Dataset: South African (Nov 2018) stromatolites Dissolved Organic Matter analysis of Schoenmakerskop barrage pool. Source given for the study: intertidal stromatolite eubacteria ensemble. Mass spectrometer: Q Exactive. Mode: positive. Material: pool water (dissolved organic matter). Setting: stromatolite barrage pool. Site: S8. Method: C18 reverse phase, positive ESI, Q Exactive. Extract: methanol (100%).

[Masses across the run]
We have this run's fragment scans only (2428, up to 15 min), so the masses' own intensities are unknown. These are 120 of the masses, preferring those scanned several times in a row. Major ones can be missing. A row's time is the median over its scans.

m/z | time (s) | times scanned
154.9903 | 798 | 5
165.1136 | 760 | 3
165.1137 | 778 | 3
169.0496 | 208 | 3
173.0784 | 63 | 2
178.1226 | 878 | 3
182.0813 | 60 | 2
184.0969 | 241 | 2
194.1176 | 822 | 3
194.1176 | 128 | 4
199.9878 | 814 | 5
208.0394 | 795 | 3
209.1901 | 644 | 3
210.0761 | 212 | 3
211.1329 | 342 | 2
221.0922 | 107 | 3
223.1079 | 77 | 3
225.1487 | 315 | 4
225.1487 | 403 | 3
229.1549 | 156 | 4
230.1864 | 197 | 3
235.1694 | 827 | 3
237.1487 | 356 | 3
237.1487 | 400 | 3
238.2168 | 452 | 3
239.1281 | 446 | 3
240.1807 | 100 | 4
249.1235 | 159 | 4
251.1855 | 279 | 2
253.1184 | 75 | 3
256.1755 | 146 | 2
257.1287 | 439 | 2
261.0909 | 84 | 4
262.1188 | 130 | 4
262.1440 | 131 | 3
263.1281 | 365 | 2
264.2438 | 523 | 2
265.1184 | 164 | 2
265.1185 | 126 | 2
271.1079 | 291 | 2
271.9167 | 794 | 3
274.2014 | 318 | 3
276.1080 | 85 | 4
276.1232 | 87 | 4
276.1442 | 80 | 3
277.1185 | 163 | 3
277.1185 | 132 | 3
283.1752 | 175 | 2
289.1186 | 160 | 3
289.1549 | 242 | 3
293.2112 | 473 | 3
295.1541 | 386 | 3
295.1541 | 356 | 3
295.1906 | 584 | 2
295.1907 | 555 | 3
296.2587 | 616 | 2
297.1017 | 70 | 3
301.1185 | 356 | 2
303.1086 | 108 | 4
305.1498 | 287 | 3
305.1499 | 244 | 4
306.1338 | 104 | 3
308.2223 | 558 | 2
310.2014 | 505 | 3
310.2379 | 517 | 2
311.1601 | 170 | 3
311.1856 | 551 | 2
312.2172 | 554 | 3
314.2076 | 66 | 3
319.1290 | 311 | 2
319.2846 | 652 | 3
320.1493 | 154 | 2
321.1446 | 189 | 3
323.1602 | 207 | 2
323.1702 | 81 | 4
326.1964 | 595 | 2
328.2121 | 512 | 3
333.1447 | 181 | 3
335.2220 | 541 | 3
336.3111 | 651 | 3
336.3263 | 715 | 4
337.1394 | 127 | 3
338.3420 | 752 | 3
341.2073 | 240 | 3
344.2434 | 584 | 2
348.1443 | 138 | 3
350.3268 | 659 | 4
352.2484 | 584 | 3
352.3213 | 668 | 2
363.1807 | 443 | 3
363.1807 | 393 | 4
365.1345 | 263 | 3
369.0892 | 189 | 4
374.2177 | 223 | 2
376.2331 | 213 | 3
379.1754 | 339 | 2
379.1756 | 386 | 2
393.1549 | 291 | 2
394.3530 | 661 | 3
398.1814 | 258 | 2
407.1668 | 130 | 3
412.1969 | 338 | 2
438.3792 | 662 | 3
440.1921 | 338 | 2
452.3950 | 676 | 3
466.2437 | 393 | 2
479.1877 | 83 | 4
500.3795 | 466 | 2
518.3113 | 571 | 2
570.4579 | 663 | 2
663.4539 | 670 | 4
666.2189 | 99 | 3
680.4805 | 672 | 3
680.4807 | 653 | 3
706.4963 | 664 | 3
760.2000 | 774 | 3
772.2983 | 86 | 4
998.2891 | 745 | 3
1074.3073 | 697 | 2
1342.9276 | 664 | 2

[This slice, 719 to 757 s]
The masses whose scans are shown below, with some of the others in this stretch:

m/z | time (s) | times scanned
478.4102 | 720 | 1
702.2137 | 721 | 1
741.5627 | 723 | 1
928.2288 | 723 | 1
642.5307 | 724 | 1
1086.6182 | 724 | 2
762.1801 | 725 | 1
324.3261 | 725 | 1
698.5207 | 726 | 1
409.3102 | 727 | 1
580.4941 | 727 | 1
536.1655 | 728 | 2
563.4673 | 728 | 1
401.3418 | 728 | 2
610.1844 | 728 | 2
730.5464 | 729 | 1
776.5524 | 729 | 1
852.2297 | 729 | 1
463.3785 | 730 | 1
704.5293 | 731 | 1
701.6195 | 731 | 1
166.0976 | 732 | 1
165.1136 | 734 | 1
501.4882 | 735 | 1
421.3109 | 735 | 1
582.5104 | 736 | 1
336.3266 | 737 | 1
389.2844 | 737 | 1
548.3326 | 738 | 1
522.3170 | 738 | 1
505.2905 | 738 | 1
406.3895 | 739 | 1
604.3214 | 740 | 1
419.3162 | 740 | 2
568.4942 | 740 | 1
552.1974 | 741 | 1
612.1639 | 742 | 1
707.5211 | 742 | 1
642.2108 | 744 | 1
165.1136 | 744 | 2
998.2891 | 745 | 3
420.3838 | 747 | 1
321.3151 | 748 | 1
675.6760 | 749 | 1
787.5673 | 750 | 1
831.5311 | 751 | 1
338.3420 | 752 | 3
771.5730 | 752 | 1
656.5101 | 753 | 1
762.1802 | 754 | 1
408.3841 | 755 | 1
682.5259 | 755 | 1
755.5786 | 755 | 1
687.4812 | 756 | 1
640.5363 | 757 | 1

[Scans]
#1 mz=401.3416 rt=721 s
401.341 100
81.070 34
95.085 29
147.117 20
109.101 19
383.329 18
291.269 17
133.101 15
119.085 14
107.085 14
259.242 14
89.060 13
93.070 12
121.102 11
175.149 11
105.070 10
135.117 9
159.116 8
C27H45O2+; most likely C27H44O2 as [M+H]+. No structure assigned. (p = 0.84).
Structure candidates for C27H44O2 [M+H]+, most likely first: C=C1C(CO)CC(=CC=C2CCCC3(C)C2CCC3C(C)CCCC)CC1OC 7% | CC(C)CCCC(C)C1CCC2C3CC=C4CC(OC=O)CCC4C3CCC12C 5% | alfacalcidol, C=C1C(=CC=C2CCCC3(C)C2CCC3C(C)CCCC(C)C)CC(O)CC1O 5% | CC(C)CCCC(C)C1CCC2C3CC=C4CC(O)CCC4(C=O)C3CCC12C 3% | something else 80%
Peak formulas, by exact mass: 81.070 C6H9+ | 93.070 C7H9+ | 95.085 C7H11+ | 105.070 C8H9+ | 107.085 C8H11+ | 109.101 C8H13+ | 119.085 C9H11+ | 135.117 C10H15+ | 147.117 C11H15+ | 159.116 C12H15+ | 175.149 C13H19+ | 259.242 C19H31+ | 291.269 C20H35O+ | 401.341 precursor

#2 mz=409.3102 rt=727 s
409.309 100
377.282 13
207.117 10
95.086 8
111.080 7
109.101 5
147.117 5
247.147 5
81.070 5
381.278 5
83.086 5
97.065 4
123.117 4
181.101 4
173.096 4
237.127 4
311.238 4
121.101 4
Composition C28H41O2+; not identified further. (p = 0.94).
Peak formulas, by exact mass: 81.070 C6H9+ | 83.086 C6H11+ | 95.086 C7H11+ | 97.065 C6H9O+ | 109.101 C8H13+ | 111.080 C7H11O+ | 123.117 C9H15+ | 147.117 C11H15+ | 173.096 C12H13O+ | 181.101 C14H13+ | 207.117 C16H15+ | 237.127 C17H17O+ | 311.238 C22H31O+ loss of C6H10O | 381.278 C26H37O2+ loss of C2H4 | 409.309 precursor

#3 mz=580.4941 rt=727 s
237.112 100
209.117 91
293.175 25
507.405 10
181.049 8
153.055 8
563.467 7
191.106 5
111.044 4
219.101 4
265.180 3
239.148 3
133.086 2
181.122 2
C35H66NO5+; most likely C35H62O5 as [M+NH4]+. No structure assigned. (p = 0.86).
Peak formulas, by exact mass: 153.055 C8H9O3+ | 181.049 C9H9O4+ | 191.106 C12H15O2+ | 209.117 C12H17O3+ | 237.112 C13H17O4+ | 293.175 C17H25O4+ | 507.405 C31H55O5+ loss of C4H11N | 563.467 C35H63O5+ loss of NH3

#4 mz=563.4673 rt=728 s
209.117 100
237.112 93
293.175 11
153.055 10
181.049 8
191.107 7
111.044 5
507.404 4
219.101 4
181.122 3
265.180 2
Appears at about the same time as scan 3, and together they fit one molecule, C35H62O5, as [M+NH4]+ there and [M+H]+ here. That would make the ion C35H63O5+.
Peak formulas, by exact mass: 111.044 C6H7O2+ | 153.055 C8H9O3+ | 181.049 C9H9O4+ | 191.107 C12H15O2+ | 209.117 C12H17O3+ | 237.112 C13H17O4+ | 293.175 C17H25O4+ | 507.404 C31H55O5+ loss of C4H8

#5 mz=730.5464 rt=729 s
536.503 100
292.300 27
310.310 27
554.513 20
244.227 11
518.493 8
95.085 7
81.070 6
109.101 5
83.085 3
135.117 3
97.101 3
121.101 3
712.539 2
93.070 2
C40H76NO10+; most likely C40H75NO10 as [M+H]+. No structure assigned. (p = 0.98). Class: Sphingolipids.
Structure candidates for C40H75NO10 [M+H]+, most likely first: CCCCCCC=CCCCCCCCCCC(O)C(COC1OC(C(=O)O)C(O)C(O)C1O)NC(=O)C(O)CCCCCCCCCCCC 45% | something else 55%
Peak formulas, by exact mass: 81.070 C6H9+ | 95.085 C7H11+ | 109.101 C8H13+ | 244.227 C14H30NO2+ | 292.300 C20H38N+ | 310.310 C20H40NO+ | 518.493 C34H64NO2+ | 536.503 C34H66NO3+ | 554.513 C34H68NO4+

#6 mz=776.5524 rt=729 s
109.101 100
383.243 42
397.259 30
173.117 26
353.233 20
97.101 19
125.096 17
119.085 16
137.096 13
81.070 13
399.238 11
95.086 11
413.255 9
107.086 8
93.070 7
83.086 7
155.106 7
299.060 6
C41H78NO12+; most likely C41H74O12 as [M+NH4]+. No structure assigned. (p = 0.76).
Peak formulas, by exact mass: 81.070 C6H9+ | 83.086 C6H11+ | 93.070 C7H9+ | 95.086 C7H11+ | 97.101 C7H13+ | 107.086 C8H11+ | 109.101 C8H13+ | 119.085 C9H11+ | 125.096 C8H13O+ | 137.096 C9H13O+ | 155.106 C9H15O2+ | 173.117 C9H17O3+ | 299.060 C9H15O11+ | 353.233 C20H33O5+ | 383.243 C21H35O6+ | 397.259 C22H37O6+ | 399.238 C21H35O7+ | 413.255 C22H37O7+

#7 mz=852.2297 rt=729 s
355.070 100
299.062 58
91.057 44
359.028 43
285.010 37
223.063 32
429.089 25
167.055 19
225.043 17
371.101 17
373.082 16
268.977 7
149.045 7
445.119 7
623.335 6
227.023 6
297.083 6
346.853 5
Reads as siloxane background ion. (p = 0.95)

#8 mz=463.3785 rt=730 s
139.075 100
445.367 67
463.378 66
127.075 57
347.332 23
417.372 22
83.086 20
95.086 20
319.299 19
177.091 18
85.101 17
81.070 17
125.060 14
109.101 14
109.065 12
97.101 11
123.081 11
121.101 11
Composition C29H51O4+; not identified further. (p = 0.99).
Peak formulas, by exact mass: 81.070 C6H9+ | 83.086 C6H11+ | 85.101 C6H13+ | 95.086 C7H11+ | 97.101 C7H13+ | 109.065 C7H9O+ | 109.101 C8H13+ | 123.081 C8H11O+ | 125.060 C7H9O2+ | 127.075 C7H11O2+ | 139.075 C8H11O2+ | 177.091 C11H13O2+ | 319.299 C22H39O+ | 347.332 C24H43O+ | 417.372 C28H49O2+ loss of CH2O2 | 445.367 C29H49O3+ loss of H2O | 463.378 precursor

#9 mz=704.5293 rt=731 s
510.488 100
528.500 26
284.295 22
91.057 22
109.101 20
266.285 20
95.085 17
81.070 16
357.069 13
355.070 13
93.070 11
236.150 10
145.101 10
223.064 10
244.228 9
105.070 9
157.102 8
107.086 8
C38H74NO10+; most likely C38H73NO10 as [M+H]+. No structure assigned. (p = 0.92).
Structure candidates for C38H73NO10 [M+H]+, most likely first: Alpha-Galactouronosylceramide II, CCCCCCCCCCCCCCCC(O)C(COC1OC(C(=O)O)C(O)C(O)C1O)NC(=O)C(O)CCCCCCCCCCCC 52% | something else 48%
Peak formulas, by exact mass: 81.070 C6H9+ | 93.070 C7H9+ | 95.085 C7H11+ | 105.070 C8H9+ | 107.086 C8H11+ | 109.101 C8H13+ | 145.101 C11H13+ | 157.102 C12H13+ | 236.150 C10H22NO5+ | 244.228 C14H30NO2+ | 266.285 C18H36N+ | 284.295 C18H38NO+ | 510.488 C32H64NO3+ | 528.500 C32H66NO4+

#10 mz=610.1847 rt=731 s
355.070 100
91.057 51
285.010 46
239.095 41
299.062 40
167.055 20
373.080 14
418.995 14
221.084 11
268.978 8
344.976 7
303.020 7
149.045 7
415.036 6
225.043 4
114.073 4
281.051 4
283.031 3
Reads as siloxane background ion. (p = 0.95)

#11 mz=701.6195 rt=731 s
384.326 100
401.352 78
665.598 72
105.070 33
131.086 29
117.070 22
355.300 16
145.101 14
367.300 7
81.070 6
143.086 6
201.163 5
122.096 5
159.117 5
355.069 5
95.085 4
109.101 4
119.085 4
Tentatively CCCCCCC(O)CCCCCCCCCCC(=O)NCc1cccc(CNC(=O)CCCCCCCCCCC(O)CCCCCC)c1 or a related isomer (C44H80N2O4, [M+H]+). (p = 0.52). Class: Fatty Acyls.
Peak formulas, by exact mass: 81.070 C6H9+ | 95.085 C7H11+ | 105.070 C8H9+ | 109.101 C8H13+ | 117.070 C9H9+ | 122.096 C8H12N+ | 131.086 C10H11+ | 143.086 C11H11+ | 145.101 C11H13+ | 159.117 C12H15+ | 201.163 C15H21+ | 355.300 C25H39O+ | 367.300 C26H39O+ | 384.326 C26H42NO+ | 401.352 C26H45N2O+ | 665.598 C44H77N2O2+ loss of 2 H2O

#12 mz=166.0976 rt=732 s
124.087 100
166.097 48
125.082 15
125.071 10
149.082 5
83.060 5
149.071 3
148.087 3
C8H12N3O+; most likely C8H11N3O as [M+H]+. No structure assigned. (p = 0.88).
Structure candidates for C8H11N3O [M+H]+, most likely first: N-(2,5-dimethylpyrimidin-4-yl)acetamide, CC(=O)Nc1nc(C)ncc1C (in silico) 9% | CC(=O)Nc1cnc(C)nc1C (in silico) 4% | CC(=O)Nc1nc(C)cnc1C (in silico) 4% | something else 83%
Peak formulas, by exact mass: 83.060 C4H7N2+ loss of C4H5NO | 124.087 C6H10N3+ loss of C2H2O | 125.071 C6H9N2O+ loss of C2H3N | 166.097 precursor

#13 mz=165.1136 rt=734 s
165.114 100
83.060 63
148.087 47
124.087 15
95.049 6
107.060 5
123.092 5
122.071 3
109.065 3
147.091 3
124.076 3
Composition C8H13N4+; not identified further. (p = 1.00).
Peak formulas, by exact mass: 83.060 C4H7N2+ loss of C4H6N2 | 107.060 C6H7N2+ loss of C2H6N2 | 122.071 C6H8N3+ loss of C2H5N | 123.092 C7H11N2+ loss of CH2N2 | 124.087 C6H10N3+ loss of C2H3N | 148.087 C8H10N3+ loss of NH3 | 165.114 precursor

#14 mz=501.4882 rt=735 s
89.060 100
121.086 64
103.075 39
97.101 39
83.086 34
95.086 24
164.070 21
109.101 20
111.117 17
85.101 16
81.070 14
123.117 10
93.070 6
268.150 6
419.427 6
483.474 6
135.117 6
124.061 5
Composition C31H65O4+; not identified further. (p = 0.96).
Peak formulas, by exact mass: 81.070 C6H9+ | 83.086 C6H11+ | 85.101 C6H13+ | 93.070 C7H9+ | 95.086 C7H11+ | 97.101 C7H13+ | 103.075 C5H11O2+ | 109.101 C8H13+ | 111.117 C8H15+ | 123.117 C9H15+ | 135.117 C10H15+

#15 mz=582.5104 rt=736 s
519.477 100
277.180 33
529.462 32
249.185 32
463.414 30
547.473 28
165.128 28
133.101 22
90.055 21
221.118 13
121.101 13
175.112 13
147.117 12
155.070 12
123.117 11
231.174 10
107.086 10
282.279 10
Composition C35H68NO5+; not identified further. (p = 0.97).
Peak formulas, by exact mass: 107.086 C8H11+ | 123.117 C9H15+ | 147.117 C11H15+ | 155.070 C8H11O3+ | 165.128 C11H17O+ | 175.112 C12H15O+ | 221.118 C13H17O3+ | 231.174 C16H23O+ | 249.185 C16H25O2+ | 277.180 C17H25O3+ | 282.279 C18H36NO+ | 463.414 C30H55O3+ | 519.477 C34H63O3+ loss of CH5NO2 | 529.462 C35H61O3+ loss of 2 H2O + NH3 | 547.473 C35H63O4+ loss of H2O + NH3

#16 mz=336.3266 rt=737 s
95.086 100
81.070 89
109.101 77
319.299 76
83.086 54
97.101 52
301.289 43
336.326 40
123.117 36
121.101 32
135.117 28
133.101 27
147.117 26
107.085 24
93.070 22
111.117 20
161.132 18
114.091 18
C22H42NO+; most likely C22H41NO as [M+H]+. No structure assigned. (p = 0.95).
Peak formulas, by exact mass: 81.070 C6H9+ | 83.086 C6H11+ | 93.070 C7H9+ | 95.086 C7H11+ | 97.101 C7H13+ | 107.085 C8H11+ | 109.101 C8H13+ | 111.117 C8H15+ | 114.091 C6H12NO+ | 123.117 C9H15+ | 135.117 C10H15+ | 147.117 C11H15+ | 161.132 C12H17+ | 301.289 C22H37+ loss of H2O + NH3 | 319.299 C22H39O+ loss of NH3 | 336.326 precursor

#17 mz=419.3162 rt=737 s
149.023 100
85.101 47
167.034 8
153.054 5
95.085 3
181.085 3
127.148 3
Composition C26H43O4+; not identified further. (p = 1.00).
Peak formulas, by exact mass: 85.101 C6H13+ | 149.023 C8H5O3+ | 153.054 C8H9O3+ | 167.034 C8H7O4+

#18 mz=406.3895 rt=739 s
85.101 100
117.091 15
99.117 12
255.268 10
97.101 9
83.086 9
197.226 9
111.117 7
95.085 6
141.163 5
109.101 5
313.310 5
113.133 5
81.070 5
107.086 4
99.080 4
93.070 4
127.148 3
C23H52NO4+; most likely C23H48O4 as [M+NH4]+. No structure assigned. (p = 0.94).
Structure candidates for C23H48O4 [M+NH4]+, most likely first: CCCCCCCCCCCCCCOCC(C)OCC(C)OCC(C)O 23% | 2-[2-(2-tetradecoxypropoxy)propoxy]propan-1-ol, CCCCCCCCCCCCCCOC(C)COC(C)COC(C)CO 3% | something else 74%
Peak formulas, by exact mass: 81.070 C6H9+ | 83.086 C6H11+ | 85.101 C6H13+ | 95.085 C7H11+ | 97.101 C7H13+ | 99.117 C7H15+ | 109.101 C8H13+ | 111.117 C8H15+ | 113.133 C8H17+ | 117.091 C6H13O2+ | 141.163 C10H21+ | 197.226 C14H29+ | 313.310 C20H41O2+

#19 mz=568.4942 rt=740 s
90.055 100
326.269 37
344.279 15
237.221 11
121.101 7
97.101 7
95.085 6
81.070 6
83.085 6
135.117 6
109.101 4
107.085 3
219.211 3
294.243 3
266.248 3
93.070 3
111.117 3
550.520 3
Composition C34H66NO5+; not identified further. (p = 1.00).
Peak formulas, by exact mass: 81.070 C6H9+ | 83.085 C6H11+ | 90.055 C3H8NO2+ | 95.085 C7H11+ | 97.101 C7H13+ | 135.117 C10H15+ | 237.221 C16H29O+ | 326.269 C19H36NO3+ | 344.279 C19H38NO4+

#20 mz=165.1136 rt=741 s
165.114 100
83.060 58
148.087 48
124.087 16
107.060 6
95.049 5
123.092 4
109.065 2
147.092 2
Composition C8H13N4+; not identified further. (p = 1.00).
Peak formulas, by exact mass: 83.060 C4H7N2+ loss of C4H6N2 | 107.060 C6H7N2+ loss of C2H6N2 | 123.092 C7H11N2+ loss of CH2N2 | 124.087 C6H10N3+ loss of C2H3N | 148.087 C8H10N3+ loss of NH3 | 165.114 precursor

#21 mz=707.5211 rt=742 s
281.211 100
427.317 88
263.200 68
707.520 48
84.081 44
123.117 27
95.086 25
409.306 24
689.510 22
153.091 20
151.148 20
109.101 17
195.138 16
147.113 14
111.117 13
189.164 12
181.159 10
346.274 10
C40H71N2O8+; most likely C40H70N2O8 as [M+H]+. No structure assigned. (p = 0.82).
Peak formulas, by exact mass: 84.081 C5H10N+ | 95.086 C7H11+ | 109.101 C8H13+ | 111.117 C8H15+ | 123.117 C9H15+ | 147.113 C6H15N2O2+ | 151.148 C11H19+ | 153.091 C9H13O2+ | 181.159 C12H21O+ | 189.164 C14H21+ | 195.138 C12H19O2+ | 263.200 C17H27O2+ | 281.211 C17H29O3+ | 346.274 C22H36NO2+ | 409.306 C23H41N2O4+ | 427.317 C23H43N2O5+ | 689.510 C40H69N2O7+ loss of H2O | 707.520 precursor

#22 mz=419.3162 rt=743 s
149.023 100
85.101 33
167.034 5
Composition C26H43O4+; not identified further. (p = 1.00). Class: Benzene and substituted derivatives.
Peak formulas, by exact mass: 85.101 C6H13+ | 149.023 C8H5O3+ | 167.034 C8H7O4+

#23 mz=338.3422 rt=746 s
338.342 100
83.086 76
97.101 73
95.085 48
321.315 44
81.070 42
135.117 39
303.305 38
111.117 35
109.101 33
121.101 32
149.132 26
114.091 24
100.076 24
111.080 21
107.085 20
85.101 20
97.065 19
Composition C22H44NO+; not identified further. (p = 1.00). Class: Fatty Acyls. May be an in-source fragment.
Peak formulas, by exact mass: 81.070 C6H9+ | 83.086 C6H11+ | 85.101 C6H13+ | 95.085 C7H11+ | 97.065 C6H9O+ | 97.101 C7H13+ | 100.076 C5H10NO+ | 107.085 C8H11+ | 109.101 C8H13+ | 111.080 C7H11O+ | 111.117 C8H15+ | 114.091 C6H12NO+ | 135.117 C10H15+ | 149.132 C11H17+ | 303.305 C22H39+ loss of H2O + NH3 | 321.315 C22H41O+ loss of NH3 | 338.342 precursor

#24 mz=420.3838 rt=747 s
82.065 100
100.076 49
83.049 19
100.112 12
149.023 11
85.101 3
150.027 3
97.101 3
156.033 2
Composition C27H50NO2+; not identified further. (p = 0.94).
Peak formulas, by exact mass: 82.065 C5H8N+ | 83.049 C5H7O+ | 100.076 C5H10NO+ | 100.112 C6H14N+

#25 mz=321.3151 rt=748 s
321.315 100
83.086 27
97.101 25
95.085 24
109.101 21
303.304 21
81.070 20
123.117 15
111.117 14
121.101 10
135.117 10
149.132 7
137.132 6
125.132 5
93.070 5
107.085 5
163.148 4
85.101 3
Composition C22H41O+; not identified further. May be an in-source fragment. (p = 1.00).
Peak formulas, by exact mass: 81.070 C6H9+ | 83.086 C6H11+ | 85.101 C6H13+ | 93.070 C7H9+ | 95.085 C7H11+ | 97.101 C7H13+ | 107.085 C8H11+ | 109.101 C8H13+ | 111.117 C8H15+ | 123.117 C9H15+ | 125.132 C9H17+ | 135.117 C10H15+ | 137.132 C10H17+ | 149.132 C11H17+ | 163.148 C12H19+ | 303.304 C22H39+ loss of H2O | 321.315 precursor

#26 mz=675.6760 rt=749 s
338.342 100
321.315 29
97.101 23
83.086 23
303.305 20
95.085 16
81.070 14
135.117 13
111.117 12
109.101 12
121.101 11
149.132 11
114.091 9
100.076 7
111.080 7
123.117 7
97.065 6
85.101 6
Composition C44H87N2O2+; not identified further. (p = 0.99).
Peak formulas, by exact mass: 81.070 C6H9+ | 83.086 C6H11+ | 85.101 C6H13+ | 95.085 C7H11+ | 97.065 C6H9O+ | 97.101 C7H13+ | 100.076 C5H10NO+ | 109.101 C8H13+ | 111.080 C7H11O+ | 111.117 C8H15+ | 114.091 C6H12NO+ | 123.117 C9H15+ | 135.117 C10H15+ | 149.132 C11H17+ | 303.305 C22H39+ | 321.315 C22H41O+ | 338.342 C22H44NO+

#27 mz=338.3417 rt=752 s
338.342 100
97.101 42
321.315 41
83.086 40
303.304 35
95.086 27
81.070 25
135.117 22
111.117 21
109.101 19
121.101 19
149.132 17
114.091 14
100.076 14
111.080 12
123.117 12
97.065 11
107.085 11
Composition C22H44NO+; not identified further. May be an in-source fragment. (p = 1.00).
Peak formulas, by exact mass: 81.070 C6H9+ | 83.086 C6H11+ | 95.086 C7H11+ | 97.065 C6H9O+ | 97.101 C7H13+ | 100.076 C5H10NO+ | 107.085 C8H11+ | 109.101 C8H13+ | 111.080 C7H11O+ | 111.117 C8H15+ | 114.091 C6H12NO+ | 123.117 C9H15+ | 135.117 C10H15+ | 149.132 C11H17+ | 303.304 C22H39+ loss of H2O + NH3 | 321.315 C22H41O+ loss of NH3 | 338.342 precursor

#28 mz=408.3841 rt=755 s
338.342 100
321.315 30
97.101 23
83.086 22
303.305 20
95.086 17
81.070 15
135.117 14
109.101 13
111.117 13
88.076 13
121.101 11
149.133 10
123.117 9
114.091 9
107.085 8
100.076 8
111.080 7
Composition C26H50NO2+; not identified further. (p = 0.95).
Peak formulas, by exact mass: 81.070 C6H9+ | 83.086 C6H11+ | 88.076 C4H10NO+ | 95.086 C7H11+ | 97.101 C7H13+ | 100.076 C5H10NO+ | 107.085 C8H11+ | 109.101 C8H13+ | 111.080 C7H11O+ | 111.117 C8H15+ | 114.091 C6H12NO+ | 123.117 C9H15+ | 135.117 C10H15+ | 149.133 C11H17+ | 303.305 C22H39+ | 321.315 C22H41O+ loss of C4H9NO | 338.342 C22H44NO+ loss of C4H6O

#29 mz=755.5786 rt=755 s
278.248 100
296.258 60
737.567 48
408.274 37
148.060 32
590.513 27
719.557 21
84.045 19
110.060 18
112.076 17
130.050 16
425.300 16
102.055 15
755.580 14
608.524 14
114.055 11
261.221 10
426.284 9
Formula C42H78N2O9 ([M+H]+), rings plus double bonds: 5. No structure assigned.
Peak formulas, by exact mass: 84.045 C4H6NO+ | 102.055 C4H8NO2+ | 110.060 C6H8NO+ | 112.076 C6H10NO+ | 114.055 C5H8NO2+ | 130.050 C5H8NO3+ | 148.060 C5H10NO4+ | 261.221 C18H29O+ | 278.248 C18H32NO+ | 296.258 C18H34NO2+ | 408.274 C23H38NO5+ | 425.300 C23H41N2O5+ | 426.284 C23H40NO6+ | 590.513 C37H68NO4+ | 608.524 C37H70NO5+ | 719.557 C42H75N2O7+ loss of 2 H2O | 737.567 C42H77N2O8+ loss of H2O | 755.580 precursor

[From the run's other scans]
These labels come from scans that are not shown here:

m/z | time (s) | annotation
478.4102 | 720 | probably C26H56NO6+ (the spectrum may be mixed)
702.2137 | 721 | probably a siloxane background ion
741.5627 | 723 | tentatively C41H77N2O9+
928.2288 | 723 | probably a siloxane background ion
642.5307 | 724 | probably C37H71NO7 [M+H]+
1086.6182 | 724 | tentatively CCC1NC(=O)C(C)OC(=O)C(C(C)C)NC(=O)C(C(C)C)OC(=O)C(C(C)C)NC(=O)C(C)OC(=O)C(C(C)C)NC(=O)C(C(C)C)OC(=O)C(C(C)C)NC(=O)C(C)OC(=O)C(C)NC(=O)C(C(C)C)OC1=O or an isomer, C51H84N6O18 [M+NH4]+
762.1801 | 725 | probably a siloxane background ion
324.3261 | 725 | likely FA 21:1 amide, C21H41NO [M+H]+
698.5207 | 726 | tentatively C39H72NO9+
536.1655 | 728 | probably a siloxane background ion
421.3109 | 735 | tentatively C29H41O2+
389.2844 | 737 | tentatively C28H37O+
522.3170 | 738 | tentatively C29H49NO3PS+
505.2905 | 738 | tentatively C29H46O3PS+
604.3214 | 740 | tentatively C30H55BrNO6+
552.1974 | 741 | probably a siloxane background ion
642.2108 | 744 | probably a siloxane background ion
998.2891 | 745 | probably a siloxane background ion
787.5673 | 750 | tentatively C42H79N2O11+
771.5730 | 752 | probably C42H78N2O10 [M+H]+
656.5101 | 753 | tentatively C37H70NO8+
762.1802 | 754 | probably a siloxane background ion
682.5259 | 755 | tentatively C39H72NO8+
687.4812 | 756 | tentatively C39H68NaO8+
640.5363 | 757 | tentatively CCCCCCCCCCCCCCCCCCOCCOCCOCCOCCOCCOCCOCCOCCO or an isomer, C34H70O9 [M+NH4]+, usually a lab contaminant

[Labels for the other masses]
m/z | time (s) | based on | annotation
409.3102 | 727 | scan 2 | C28H41O2+
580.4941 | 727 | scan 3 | probably C35H62O5 [M+NH4]+
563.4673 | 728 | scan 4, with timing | probably [M+H]+ of the molecule that gives 580.4941 (C35H62O5)
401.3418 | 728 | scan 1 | probably C27H44O2 [M+H]+
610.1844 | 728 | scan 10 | probably a siloxane background ion
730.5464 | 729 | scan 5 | probably C40H75NO10 [M+H]+
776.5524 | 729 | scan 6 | probably C41H74O12 [M+NH4]+
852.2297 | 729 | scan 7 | probably a siloxane background ion
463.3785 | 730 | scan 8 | C29H51O4+
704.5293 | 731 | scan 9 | probably C38H73NO10 [M+H]+
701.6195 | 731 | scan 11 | tentatively CCCCCCC(O)CCCCCCCCCCC(=O)NCc1cccc(CNC(=O)CCCCCCCCCCC(O)CCCCCC)c1 or an isomer, C44H80N2O4 [M+H]+, usually a lab contaminant
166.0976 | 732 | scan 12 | probably C8H11N3O [M+H]+
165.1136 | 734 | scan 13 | C8H13N4+
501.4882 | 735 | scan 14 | C31H65O4+
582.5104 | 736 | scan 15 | C35H68NO5+
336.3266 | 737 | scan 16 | probably C22H41NO [M+H]+
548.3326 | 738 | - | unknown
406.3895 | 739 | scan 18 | probably C23H48O4 [M+NH4]+
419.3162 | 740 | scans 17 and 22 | C26H43O4+
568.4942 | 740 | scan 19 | C34H66NO5+
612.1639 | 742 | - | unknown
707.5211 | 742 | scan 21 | probably C40H70N2O8 [M+H]+
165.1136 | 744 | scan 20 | C8H13N4+
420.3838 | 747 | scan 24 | C27H50NO2+
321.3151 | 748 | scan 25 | C22H41O+
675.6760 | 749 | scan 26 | C44H87N2O2+
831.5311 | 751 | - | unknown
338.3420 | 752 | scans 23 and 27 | C22H44NO+
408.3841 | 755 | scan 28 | C26H50NO2+
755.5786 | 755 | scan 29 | probably C42H78N2O9 [M+H]+

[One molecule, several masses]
- At 727 s, 2 masses probably come from one molecule, C35H62O5: 580.4941 [M+NH4]+ and 563.4673 [M+H]+.